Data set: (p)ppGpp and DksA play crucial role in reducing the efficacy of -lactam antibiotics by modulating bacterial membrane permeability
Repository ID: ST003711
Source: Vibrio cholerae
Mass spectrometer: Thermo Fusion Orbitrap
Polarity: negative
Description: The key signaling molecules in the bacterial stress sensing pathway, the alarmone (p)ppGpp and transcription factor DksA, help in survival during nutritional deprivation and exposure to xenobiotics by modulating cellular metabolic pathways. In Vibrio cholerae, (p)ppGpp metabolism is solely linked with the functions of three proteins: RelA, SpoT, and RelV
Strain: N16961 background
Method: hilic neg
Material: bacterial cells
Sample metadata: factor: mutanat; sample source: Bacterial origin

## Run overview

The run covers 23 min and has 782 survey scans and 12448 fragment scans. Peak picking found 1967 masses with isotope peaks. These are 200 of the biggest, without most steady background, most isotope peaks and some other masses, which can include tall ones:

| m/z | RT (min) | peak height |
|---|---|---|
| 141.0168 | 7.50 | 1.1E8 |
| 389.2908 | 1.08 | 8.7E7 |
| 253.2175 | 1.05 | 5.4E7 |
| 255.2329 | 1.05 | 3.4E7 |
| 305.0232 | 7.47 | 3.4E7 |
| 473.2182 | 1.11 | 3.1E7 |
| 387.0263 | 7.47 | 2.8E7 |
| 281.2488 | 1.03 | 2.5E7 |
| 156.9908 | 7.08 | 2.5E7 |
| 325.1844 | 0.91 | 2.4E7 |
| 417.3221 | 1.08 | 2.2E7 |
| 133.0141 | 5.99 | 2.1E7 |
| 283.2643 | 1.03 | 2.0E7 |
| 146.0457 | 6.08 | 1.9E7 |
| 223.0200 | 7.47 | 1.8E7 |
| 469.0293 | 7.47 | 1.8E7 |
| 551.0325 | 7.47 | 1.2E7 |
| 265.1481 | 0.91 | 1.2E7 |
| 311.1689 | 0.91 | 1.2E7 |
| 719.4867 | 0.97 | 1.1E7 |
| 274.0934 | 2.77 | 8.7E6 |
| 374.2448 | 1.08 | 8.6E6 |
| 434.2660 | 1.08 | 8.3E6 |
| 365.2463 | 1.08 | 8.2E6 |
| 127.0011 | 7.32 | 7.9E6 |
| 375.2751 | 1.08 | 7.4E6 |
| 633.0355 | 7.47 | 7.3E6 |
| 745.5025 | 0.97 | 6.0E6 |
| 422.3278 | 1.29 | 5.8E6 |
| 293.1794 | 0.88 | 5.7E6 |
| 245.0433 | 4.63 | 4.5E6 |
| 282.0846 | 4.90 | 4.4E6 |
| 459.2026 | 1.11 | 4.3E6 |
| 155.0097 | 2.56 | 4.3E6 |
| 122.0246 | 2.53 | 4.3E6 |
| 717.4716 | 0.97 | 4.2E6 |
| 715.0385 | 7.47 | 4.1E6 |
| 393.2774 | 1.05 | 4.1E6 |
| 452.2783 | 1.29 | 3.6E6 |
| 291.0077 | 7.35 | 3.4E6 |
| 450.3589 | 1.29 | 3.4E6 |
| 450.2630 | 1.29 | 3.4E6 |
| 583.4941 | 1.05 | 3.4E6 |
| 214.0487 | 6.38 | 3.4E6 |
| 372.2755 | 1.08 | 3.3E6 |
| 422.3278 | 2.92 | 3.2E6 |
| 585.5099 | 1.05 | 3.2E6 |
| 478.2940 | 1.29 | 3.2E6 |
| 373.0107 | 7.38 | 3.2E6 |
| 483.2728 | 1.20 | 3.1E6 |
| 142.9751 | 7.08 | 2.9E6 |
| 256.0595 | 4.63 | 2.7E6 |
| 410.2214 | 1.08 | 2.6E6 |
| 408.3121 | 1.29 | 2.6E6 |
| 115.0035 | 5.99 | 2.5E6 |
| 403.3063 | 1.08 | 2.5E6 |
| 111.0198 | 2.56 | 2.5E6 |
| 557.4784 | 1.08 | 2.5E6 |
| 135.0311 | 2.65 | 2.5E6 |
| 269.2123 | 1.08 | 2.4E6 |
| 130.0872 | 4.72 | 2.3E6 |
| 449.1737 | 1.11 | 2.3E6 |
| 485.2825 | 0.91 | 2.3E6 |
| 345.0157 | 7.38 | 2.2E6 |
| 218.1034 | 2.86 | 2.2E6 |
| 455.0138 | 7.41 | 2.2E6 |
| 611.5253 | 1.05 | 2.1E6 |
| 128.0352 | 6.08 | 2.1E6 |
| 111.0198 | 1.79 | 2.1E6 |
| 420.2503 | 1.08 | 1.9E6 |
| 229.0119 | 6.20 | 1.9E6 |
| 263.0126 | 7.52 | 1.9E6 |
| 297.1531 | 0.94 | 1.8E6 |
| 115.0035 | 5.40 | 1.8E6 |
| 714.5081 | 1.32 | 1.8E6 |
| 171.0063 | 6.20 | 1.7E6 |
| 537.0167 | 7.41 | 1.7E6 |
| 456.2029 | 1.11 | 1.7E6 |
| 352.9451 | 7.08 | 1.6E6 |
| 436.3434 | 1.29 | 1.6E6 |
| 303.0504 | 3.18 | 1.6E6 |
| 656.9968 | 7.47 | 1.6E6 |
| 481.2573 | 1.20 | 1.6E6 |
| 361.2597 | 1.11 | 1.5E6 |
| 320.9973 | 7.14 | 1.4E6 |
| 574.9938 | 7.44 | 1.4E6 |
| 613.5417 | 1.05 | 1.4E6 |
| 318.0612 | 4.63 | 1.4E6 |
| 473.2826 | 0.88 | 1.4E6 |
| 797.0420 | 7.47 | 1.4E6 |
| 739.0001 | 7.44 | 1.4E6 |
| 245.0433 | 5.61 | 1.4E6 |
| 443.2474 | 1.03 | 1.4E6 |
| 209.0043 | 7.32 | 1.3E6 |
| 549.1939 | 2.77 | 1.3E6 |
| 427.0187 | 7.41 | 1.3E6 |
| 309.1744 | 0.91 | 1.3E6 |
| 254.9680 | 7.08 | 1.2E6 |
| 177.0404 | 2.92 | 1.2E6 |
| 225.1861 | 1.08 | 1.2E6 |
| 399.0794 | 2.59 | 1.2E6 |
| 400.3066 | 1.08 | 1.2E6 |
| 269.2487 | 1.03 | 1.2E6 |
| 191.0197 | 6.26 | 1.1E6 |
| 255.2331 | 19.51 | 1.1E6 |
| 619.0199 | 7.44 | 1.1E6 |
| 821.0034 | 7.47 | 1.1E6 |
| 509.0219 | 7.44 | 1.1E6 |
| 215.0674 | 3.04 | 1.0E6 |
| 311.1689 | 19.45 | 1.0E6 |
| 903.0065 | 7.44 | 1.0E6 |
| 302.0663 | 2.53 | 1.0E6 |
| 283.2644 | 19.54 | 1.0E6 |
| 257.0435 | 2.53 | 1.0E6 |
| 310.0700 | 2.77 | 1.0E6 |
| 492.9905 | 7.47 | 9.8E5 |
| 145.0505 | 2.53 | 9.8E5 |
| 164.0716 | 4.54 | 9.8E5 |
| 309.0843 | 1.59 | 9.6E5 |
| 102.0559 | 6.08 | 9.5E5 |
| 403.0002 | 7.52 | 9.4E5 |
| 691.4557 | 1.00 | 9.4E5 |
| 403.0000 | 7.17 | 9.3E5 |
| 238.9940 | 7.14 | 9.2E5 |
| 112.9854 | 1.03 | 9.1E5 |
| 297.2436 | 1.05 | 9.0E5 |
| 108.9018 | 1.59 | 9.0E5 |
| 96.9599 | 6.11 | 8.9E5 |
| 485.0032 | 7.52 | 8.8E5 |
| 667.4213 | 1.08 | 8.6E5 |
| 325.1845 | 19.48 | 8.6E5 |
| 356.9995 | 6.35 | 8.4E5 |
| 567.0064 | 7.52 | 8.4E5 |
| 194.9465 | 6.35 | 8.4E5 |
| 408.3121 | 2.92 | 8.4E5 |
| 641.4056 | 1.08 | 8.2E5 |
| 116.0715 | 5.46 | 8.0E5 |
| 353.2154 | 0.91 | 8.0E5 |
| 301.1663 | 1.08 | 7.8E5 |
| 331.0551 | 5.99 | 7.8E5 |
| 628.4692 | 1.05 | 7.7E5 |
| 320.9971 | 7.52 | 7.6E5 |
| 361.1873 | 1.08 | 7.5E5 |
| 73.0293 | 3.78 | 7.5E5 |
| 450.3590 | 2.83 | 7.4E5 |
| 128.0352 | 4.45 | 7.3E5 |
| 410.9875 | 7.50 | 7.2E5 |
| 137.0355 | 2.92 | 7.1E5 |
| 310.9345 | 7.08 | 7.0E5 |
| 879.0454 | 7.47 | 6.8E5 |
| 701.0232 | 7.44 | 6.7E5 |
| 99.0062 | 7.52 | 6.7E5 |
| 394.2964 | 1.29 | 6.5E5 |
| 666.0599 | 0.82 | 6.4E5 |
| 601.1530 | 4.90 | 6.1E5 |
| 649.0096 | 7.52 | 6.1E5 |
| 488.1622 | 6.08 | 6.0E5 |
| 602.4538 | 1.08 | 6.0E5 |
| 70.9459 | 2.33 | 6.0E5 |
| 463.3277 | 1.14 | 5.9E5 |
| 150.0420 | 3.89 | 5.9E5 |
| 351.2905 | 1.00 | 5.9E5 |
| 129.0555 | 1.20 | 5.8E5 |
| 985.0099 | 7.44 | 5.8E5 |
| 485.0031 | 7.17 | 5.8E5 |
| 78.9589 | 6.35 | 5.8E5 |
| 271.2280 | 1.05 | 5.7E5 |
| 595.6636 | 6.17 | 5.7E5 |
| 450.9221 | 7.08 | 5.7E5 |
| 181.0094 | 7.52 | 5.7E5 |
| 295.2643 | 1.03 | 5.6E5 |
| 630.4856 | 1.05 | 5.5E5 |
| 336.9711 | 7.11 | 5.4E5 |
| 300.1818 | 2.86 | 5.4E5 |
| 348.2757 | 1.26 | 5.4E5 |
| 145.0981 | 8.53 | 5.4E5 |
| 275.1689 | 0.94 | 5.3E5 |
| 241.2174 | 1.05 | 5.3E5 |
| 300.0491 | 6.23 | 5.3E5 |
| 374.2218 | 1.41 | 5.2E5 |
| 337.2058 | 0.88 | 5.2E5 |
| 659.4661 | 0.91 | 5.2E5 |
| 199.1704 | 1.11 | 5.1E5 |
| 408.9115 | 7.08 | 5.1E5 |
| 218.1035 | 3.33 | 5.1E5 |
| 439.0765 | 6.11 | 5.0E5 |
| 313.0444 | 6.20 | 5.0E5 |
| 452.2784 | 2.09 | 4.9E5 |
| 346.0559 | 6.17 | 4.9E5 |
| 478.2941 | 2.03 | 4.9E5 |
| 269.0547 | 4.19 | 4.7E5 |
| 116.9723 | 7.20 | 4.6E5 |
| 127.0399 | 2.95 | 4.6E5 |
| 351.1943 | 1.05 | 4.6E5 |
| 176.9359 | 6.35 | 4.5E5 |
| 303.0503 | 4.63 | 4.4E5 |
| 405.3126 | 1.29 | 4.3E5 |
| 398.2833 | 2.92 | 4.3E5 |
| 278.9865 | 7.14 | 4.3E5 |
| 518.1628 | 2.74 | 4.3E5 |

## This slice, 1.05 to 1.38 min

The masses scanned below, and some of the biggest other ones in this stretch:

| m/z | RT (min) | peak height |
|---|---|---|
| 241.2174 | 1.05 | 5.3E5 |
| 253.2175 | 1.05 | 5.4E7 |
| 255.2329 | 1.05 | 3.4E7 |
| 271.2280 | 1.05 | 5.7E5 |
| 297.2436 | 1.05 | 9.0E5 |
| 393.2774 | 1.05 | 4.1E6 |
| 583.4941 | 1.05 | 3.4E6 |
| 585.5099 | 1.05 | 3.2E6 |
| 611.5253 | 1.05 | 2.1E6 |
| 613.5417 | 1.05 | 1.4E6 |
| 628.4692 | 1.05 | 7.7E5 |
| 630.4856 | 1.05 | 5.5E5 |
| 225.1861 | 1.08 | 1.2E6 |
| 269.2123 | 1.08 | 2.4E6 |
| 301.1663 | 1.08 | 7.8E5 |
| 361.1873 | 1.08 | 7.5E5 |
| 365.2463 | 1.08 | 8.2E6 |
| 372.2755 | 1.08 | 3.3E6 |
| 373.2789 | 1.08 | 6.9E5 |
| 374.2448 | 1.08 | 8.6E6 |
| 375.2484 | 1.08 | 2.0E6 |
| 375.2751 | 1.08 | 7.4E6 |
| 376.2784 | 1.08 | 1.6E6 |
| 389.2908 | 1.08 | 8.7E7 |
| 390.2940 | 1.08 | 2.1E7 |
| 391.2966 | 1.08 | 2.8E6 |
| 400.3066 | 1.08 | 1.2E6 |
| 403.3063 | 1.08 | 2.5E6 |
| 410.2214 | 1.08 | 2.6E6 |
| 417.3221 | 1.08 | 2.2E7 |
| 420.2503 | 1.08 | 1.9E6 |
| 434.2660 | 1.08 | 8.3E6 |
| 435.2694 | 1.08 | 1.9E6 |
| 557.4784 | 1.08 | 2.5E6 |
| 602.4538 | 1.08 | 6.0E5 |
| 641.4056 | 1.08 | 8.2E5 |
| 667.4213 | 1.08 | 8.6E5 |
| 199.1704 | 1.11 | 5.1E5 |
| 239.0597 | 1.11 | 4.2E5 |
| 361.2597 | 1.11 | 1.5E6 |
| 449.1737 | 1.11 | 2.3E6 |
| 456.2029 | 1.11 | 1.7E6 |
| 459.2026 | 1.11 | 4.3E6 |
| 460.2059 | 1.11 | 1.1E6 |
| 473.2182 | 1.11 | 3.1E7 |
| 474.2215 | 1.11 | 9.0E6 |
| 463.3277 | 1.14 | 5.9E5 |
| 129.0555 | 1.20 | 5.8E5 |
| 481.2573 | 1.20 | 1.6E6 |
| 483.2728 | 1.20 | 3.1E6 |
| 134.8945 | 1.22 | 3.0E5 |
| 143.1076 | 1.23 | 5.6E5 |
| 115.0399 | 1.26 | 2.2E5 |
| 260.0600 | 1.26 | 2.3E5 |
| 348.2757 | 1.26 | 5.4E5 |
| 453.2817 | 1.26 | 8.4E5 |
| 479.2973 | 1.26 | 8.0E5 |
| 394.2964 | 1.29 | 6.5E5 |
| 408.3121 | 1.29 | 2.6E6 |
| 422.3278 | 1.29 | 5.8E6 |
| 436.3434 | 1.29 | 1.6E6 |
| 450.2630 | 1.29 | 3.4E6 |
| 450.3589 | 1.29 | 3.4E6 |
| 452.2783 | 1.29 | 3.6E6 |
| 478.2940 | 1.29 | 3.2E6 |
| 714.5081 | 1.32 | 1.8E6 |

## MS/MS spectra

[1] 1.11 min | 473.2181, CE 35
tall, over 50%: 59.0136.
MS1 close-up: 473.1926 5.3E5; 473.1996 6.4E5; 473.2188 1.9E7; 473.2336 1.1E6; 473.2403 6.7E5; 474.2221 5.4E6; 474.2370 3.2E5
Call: Tentative composition C26H33O8-. A better scan would help confirm this.
Peak assignments:
  59.0136 = C2H3O2-

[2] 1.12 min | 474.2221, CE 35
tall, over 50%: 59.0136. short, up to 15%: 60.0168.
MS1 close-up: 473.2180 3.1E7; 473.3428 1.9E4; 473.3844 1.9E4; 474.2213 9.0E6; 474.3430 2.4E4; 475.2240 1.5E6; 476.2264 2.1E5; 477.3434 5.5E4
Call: Tentative composition C26H33O8-. The selected precursor is its M+1 isotope peak.

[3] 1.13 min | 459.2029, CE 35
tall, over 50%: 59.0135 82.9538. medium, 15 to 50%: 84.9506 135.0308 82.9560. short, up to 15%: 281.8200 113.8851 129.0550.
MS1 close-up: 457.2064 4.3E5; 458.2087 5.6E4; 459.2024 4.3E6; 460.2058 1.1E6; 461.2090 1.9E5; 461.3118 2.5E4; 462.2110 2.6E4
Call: Appears at about the same time as scan 1, and the two masses fit one molecule, C24H30O6, as [M+CH3COO]- there and [M+HCOO]- here. So this ion is probably C25H31O8-.

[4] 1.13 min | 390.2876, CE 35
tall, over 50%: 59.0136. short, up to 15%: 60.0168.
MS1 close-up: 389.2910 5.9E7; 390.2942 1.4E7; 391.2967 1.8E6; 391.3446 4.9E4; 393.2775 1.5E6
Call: Tentative composition C20H40NO6-.
Peak assignments:
  59.0136 = C2H3O2-

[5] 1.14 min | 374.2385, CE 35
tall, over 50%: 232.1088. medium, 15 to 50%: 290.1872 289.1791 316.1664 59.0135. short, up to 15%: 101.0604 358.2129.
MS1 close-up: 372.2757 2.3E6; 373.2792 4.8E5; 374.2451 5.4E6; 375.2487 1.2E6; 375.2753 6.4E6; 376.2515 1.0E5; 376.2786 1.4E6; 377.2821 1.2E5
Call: No confident formula. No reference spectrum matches.

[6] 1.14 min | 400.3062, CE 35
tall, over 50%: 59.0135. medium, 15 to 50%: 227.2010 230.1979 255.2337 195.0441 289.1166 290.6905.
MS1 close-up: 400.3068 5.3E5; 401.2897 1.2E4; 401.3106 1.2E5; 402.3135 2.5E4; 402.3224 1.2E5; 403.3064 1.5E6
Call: Composition C22H42NO5-; not identified further. A better scan would help confirm this.
Peak assignments:
  59.0135 = C2H3O2-
  227.2010 = C14H27O2-

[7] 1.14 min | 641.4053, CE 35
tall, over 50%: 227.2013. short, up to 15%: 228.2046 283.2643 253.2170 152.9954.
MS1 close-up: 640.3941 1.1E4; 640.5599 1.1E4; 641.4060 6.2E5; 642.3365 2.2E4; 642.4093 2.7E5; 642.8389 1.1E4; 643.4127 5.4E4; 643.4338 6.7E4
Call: Tentative formulas, best first: C38H57O8- 0.66. The first would be C38H58O8 as [M-H]-. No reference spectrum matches.

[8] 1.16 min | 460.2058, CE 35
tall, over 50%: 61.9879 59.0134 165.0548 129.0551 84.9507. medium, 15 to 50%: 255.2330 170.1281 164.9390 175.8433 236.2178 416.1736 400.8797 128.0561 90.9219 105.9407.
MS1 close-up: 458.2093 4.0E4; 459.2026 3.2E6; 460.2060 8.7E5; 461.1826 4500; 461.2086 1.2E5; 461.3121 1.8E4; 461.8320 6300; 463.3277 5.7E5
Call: Tentative composition C25H31O8-. The selected precursor is its M+1 isotope peak.

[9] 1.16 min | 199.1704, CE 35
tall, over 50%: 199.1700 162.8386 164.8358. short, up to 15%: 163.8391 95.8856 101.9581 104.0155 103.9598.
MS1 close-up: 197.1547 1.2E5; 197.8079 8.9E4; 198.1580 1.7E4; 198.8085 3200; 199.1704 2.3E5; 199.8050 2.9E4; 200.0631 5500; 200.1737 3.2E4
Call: C12H23O2-; most likely C12H24O2 as [M-H]-. No structure assigned. Some main peaks are unassigned, so the spectrum may be mixed.

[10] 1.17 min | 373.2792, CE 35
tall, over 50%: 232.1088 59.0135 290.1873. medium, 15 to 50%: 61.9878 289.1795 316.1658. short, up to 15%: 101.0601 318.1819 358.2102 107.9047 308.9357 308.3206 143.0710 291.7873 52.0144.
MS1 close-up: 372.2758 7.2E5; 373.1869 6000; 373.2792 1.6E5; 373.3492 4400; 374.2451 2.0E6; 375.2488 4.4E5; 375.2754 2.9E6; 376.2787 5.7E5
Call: Composition C20H38NO5-; not identified further. The selected precursor is its M+1 isotope peak.

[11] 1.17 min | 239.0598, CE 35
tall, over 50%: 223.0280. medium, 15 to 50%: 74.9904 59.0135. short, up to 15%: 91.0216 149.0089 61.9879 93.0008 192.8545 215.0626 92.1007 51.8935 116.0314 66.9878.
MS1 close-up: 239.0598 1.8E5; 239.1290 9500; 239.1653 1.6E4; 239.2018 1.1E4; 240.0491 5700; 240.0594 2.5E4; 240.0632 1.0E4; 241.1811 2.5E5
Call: Tentative formulas, best first: C8H15O6S- 0.90. The first would be C8H16O6S as [M-H]-. Under C8H15O6S-: assigned product ions: 223.0280 C7H11O6S-, 149.0089 C4H5O6-, 93.0008 C2H5O2S-, 91.0216 C3H7OS-, 74.9904 C2H3OS-, 59.0135 C2H3O2-. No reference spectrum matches.

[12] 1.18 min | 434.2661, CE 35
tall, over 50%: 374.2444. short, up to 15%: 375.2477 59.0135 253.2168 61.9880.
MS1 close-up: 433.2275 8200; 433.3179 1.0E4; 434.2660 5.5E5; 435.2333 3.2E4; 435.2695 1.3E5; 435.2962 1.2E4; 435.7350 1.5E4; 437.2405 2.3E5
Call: C23H36N3O5-; most likely C21H33N3O3 as [M+CH3COO]-. No structure assigned.
Peak assignments:
  59.0135 = C2H3O2-
  374.2444 = C21H32N3O3- loss of C2H4O2
Structure candidates for C21H33N3O3 [M+CH3COO]-, most likely first:
  CC(C)(C)C(=O)Nc1cc(NC(=O)C(C)(C)C)cc(NC(=O)C(C)(C)C)c1 0.31
  N-[3,5-bis(3-methylbutanoylamino)phenyl]-3-methylbutanamide, CC(C)CC(=O)Nc1cc(NC(=O)CC(C)C)cc(NC(=O)CC(C)C)c1 0.04
  other 0.65

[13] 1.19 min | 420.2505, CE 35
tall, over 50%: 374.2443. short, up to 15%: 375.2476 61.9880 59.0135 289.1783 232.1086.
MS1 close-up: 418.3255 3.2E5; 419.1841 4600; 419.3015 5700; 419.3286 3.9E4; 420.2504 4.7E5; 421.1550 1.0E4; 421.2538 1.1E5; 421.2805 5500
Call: Elutes with scan 12, and together they fit one molecule, C21H33N3O3, as [M+CH3COO]- there and [M+HCOO]- here. The ion is then C22H34N3O5-.
Peak assignments:
  374.2443 = C21H32N3O3- loss of CH2O2

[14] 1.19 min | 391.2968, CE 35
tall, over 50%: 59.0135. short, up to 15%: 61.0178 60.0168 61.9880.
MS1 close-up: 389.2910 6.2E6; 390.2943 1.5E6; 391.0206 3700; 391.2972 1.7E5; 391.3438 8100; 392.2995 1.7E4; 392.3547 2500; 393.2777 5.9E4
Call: Tentative composition C21H41O6-. The selected precursor is its M+2 isotope peak.

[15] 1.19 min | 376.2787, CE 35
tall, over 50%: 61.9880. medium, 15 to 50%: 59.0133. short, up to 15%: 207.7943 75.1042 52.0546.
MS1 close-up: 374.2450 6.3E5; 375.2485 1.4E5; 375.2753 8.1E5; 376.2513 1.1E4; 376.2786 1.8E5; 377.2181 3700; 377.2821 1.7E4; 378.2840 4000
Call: Tentative composition C20H39O6-. The selected precursor is its M+1 isotope peak.

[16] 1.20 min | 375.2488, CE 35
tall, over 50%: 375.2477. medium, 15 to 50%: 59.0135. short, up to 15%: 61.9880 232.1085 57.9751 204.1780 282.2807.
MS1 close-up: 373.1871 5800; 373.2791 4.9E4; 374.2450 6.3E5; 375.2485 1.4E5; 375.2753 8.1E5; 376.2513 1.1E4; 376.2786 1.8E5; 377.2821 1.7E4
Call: Tentative composition C21H32N3O3-. The selected precursor is its M+1 isotope peak. The spectrum may be mixed.

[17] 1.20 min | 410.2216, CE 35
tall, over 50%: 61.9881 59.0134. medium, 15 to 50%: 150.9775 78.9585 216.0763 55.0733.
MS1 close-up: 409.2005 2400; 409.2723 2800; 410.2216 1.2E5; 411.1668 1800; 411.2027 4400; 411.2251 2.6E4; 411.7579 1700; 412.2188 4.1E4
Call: Appears at about the same time as scan 12, and together they fit one molecule, C21H33N3O3, as [M+CH3COO]- there and [M+Cl]- here. So this ion is probably C21H33ClN3O3-.
Peak assignments:
  59.0134 = C2H3O2-
  78.9585 = CClO2-
  216.0763 = C11H10N3O2-

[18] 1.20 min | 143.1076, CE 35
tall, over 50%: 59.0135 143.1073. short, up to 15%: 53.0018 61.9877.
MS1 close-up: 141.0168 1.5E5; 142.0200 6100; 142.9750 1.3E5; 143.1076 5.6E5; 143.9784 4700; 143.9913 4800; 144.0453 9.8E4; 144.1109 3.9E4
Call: C8H15O2-; most likely C8H16O2 as [M-H]-. No structure assigned.
Peak assignments:
  59.0135 = C2H3O2- loss of C6H12
  143.1073 = C8H15O2- precursor
Structure candidates for C8H16O2 [M-H]-, most likely first:
  Hexyl acetate, CCCCCCOC(C)=O 0.25
  other 0.75

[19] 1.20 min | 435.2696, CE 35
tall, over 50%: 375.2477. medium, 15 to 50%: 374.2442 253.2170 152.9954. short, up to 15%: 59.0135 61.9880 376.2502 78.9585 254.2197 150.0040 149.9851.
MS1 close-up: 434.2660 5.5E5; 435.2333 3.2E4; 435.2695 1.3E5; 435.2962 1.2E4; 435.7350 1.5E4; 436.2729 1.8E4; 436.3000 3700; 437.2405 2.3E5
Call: Tentative composition C23H36N3O5-. The selected precursor is its M+1 isotope peak.

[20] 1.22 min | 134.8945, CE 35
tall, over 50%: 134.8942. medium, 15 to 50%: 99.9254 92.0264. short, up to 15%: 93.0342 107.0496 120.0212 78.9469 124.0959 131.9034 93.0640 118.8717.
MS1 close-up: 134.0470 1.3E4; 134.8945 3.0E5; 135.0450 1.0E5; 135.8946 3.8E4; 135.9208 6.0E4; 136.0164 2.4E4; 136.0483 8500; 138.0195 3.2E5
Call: No confident formula. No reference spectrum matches.

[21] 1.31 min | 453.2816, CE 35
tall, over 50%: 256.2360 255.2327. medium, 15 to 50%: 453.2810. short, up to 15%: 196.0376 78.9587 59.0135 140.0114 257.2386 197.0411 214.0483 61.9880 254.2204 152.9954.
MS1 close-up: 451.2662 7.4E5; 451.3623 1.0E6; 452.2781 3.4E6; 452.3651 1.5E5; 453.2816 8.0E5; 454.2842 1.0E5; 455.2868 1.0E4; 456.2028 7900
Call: Composition C21H43NO7P-; not identified further. The selected precursor is its M+1 isotope peak.

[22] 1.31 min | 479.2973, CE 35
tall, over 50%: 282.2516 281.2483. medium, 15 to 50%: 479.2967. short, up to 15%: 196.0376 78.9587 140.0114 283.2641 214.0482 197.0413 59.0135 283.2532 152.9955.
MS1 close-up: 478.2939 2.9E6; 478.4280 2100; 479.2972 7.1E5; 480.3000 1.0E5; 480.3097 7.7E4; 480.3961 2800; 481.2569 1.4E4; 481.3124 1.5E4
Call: Composition C23H45NO7P-; not identified further. The selected precursor is its M+1 isotope peak.

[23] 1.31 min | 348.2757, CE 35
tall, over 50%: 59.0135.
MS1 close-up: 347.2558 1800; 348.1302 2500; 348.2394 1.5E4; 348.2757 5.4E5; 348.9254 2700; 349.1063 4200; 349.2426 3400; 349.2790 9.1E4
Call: Composition C18H38NO5-; not identified further. A better scan would help confirm this.
Peak assignments:
  59.0135 = C2H3O2-
Structure candidates for C18H39NO5 [M-H]-, most likely first:
  6-(dodecylamino)hexane-1,2,3,4,5-pentol, CCCCCCCCCCCCNCC(O)C(O)C(O)C(O)CO 0.12
  other 0.88

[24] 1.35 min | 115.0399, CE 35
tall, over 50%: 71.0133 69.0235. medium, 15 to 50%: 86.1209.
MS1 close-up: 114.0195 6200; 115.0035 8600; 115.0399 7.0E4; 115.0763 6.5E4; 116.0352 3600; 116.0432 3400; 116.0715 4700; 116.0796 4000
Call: Tentative composition C5H7O3-. A better scan would help confirm this. The spectrum may be mixed.
Peak assignments:
  71.0133 = C3H3O2- loss of C2H4O

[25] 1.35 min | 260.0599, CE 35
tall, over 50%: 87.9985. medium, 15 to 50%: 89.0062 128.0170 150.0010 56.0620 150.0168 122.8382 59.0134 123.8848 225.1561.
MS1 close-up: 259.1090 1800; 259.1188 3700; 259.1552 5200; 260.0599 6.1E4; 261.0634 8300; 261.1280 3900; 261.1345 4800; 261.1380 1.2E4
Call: C10H14NO5S-; most likely C10H15NO5S as [M-H]-. No structure assigned. A better scan would help confirm this.
Peak assignments:
  59.0134 = C2H3O2-
  89.0062 = C3H5OS-
  128.0170 = C5H6NOS-
  150.0010 = C7H4NOS-

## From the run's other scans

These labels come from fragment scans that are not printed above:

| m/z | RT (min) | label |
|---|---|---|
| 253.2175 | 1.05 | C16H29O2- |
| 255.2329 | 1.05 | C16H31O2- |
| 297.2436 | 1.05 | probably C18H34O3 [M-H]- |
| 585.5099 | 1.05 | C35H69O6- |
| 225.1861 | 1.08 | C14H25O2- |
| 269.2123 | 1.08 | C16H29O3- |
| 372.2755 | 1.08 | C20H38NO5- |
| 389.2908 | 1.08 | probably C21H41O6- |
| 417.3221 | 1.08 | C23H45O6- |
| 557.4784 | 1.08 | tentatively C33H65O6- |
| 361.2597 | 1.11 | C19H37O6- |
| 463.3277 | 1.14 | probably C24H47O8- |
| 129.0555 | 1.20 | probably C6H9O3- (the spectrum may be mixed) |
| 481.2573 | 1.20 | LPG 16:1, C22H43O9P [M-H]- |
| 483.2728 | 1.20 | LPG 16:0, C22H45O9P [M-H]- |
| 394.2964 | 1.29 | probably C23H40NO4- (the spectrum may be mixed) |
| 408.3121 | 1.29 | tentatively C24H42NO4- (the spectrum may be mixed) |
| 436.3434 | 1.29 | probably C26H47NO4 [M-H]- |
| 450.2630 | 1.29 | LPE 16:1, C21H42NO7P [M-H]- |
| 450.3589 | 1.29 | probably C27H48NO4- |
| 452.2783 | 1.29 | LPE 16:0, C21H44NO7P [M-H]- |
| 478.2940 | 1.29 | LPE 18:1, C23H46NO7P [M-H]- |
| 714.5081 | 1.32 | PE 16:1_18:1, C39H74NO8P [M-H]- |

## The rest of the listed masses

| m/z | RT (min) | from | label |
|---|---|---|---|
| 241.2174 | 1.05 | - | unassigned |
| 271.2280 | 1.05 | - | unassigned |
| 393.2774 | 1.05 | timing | probably [M+Cl]- of the molecule that gives 417.3221 (C21H42O4) |
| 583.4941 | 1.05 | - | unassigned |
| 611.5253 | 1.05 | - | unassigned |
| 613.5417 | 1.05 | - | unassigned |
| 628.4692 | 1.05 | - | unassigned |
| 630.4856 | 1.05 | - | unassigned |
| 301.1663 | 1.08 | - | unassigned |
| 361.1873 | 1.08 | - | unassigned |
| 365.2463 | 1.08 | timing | probably [M+Cl]- of the molecule that gives 389.2908 (C19H38O4) |
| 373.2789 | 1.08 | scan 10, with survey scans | probably an isotope peak of 372.2755 |
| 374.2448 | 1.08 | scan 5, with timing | probably [M-H]- of the molecule that gives 434.2660 (C21H33N3O3) |
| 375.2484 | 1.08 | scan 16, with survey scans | probably an isotope peak of 374.2448 |
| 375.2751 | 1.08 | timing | probably [M+HCOO]- of the molecule that gives 389.2908 (C19H38O4) |
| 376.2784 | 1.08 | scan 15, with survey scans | probably an isotope peak of 375.2751 |
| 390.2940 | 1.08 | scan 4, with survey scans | probably an isotope peak of 389.2908, and not the ion that its scan alone suggests |
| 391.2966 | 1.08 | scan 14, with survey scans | probably an isotope peak of 389.2908 |
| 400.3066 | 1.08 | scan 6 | probably C22H42NO5- |
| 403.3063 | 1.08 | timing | probably [M+HCOO]- of the molecule that gives 417.3221 (C21H42O4) |
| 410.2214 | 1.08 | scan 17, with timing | probably [M+Cl]- of the molecule that gives 434.2660 (C21H33N3O3) |
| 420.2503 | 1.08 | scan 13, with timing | probably [M+HCOO]- of the molecule that gives 434.2660 (C21H33N3O3) |
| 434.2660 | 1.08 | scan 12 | probably C21H33N3O3 [M+CH3COO]- |
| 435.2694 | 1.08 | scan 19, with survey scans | probably an isotope peak of 434.2660 |
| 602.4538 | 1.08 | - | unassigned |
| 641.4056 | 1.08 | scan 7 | unassigned |
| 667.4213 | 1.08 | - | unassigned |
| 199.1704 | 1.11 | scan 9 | probably C12H24O2 [M-H]- (the spectrum may be mixed) |
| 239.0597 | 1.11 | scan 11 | unassigned |
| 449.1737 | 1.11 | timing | probably [M+Cl]- of the molecule that gives 473.2182 (tentatively C24H30O6) |
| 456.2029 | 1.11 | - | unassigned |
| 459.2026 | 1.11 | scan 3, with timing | probably [M+HCOO]- of the molecule that gives 473.2182 (tentatively C24H30O6) |
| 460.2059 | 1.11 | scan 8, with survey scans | probably an isotope peak of 459.2026 |
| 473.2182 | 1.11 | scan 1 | tentatively C26H33O8-, which with 459.2026 and 449.1737 fits [M+CH3COO]- of C24H30O6 |
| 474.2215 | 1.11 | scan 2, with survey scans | probably an isotope peak of 473.2182 |
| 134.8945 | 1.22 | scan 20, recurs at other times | unassigned (perhaps background, or a peak's tail) |
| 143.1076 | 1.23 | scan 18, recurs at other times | probably C8H16O2 [M-H]- (perhaps background, or a peak's tail) |
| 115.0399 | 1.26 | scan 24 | tentatively C5H7O3- (the spectrum may be mixed) |
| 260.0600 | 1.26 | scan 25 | probably C10H15NO5S [M-H]- |
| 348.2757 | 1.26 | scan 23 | probably C18H38NO5- |
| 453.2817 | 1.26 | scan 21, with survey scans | probably an isotope peak of 452.2783 |
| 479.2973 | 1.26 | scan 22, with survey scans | probably an isotope peak of 478.2940 |
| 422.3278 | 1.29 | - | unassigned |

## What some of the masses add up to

- At 1.08 min, 4 masses probably come from one molecule, C21H33N3O3: 434.2660 [M+CH3COO]-, 374.2448 [M-H]-, 420.2503 [M+HCOO]- and 410.2214 [M+Cl]-.
- At 1.08 min, 3 masses probably come from one molecule, C19H38O4: 389.2908 [M+CH3COO]-, 375.2751 [M+HCOO]- and 365.2463 [M+Cl]-.
- At 1.08 min, 3 masses probably come from one molecule, C21H42O4: 417.3221 [M+CH3COO]-, 403.3063 [M+HCOO]- and 393.2774 [M+Cl]-.
- At 1.11 min, 3 masses probably come from one molecule, C24H30O6: 473.2182 [M+CH3COO]-, 459.2026 [M+HCOO]- and 449.1737 [M+Cl]-.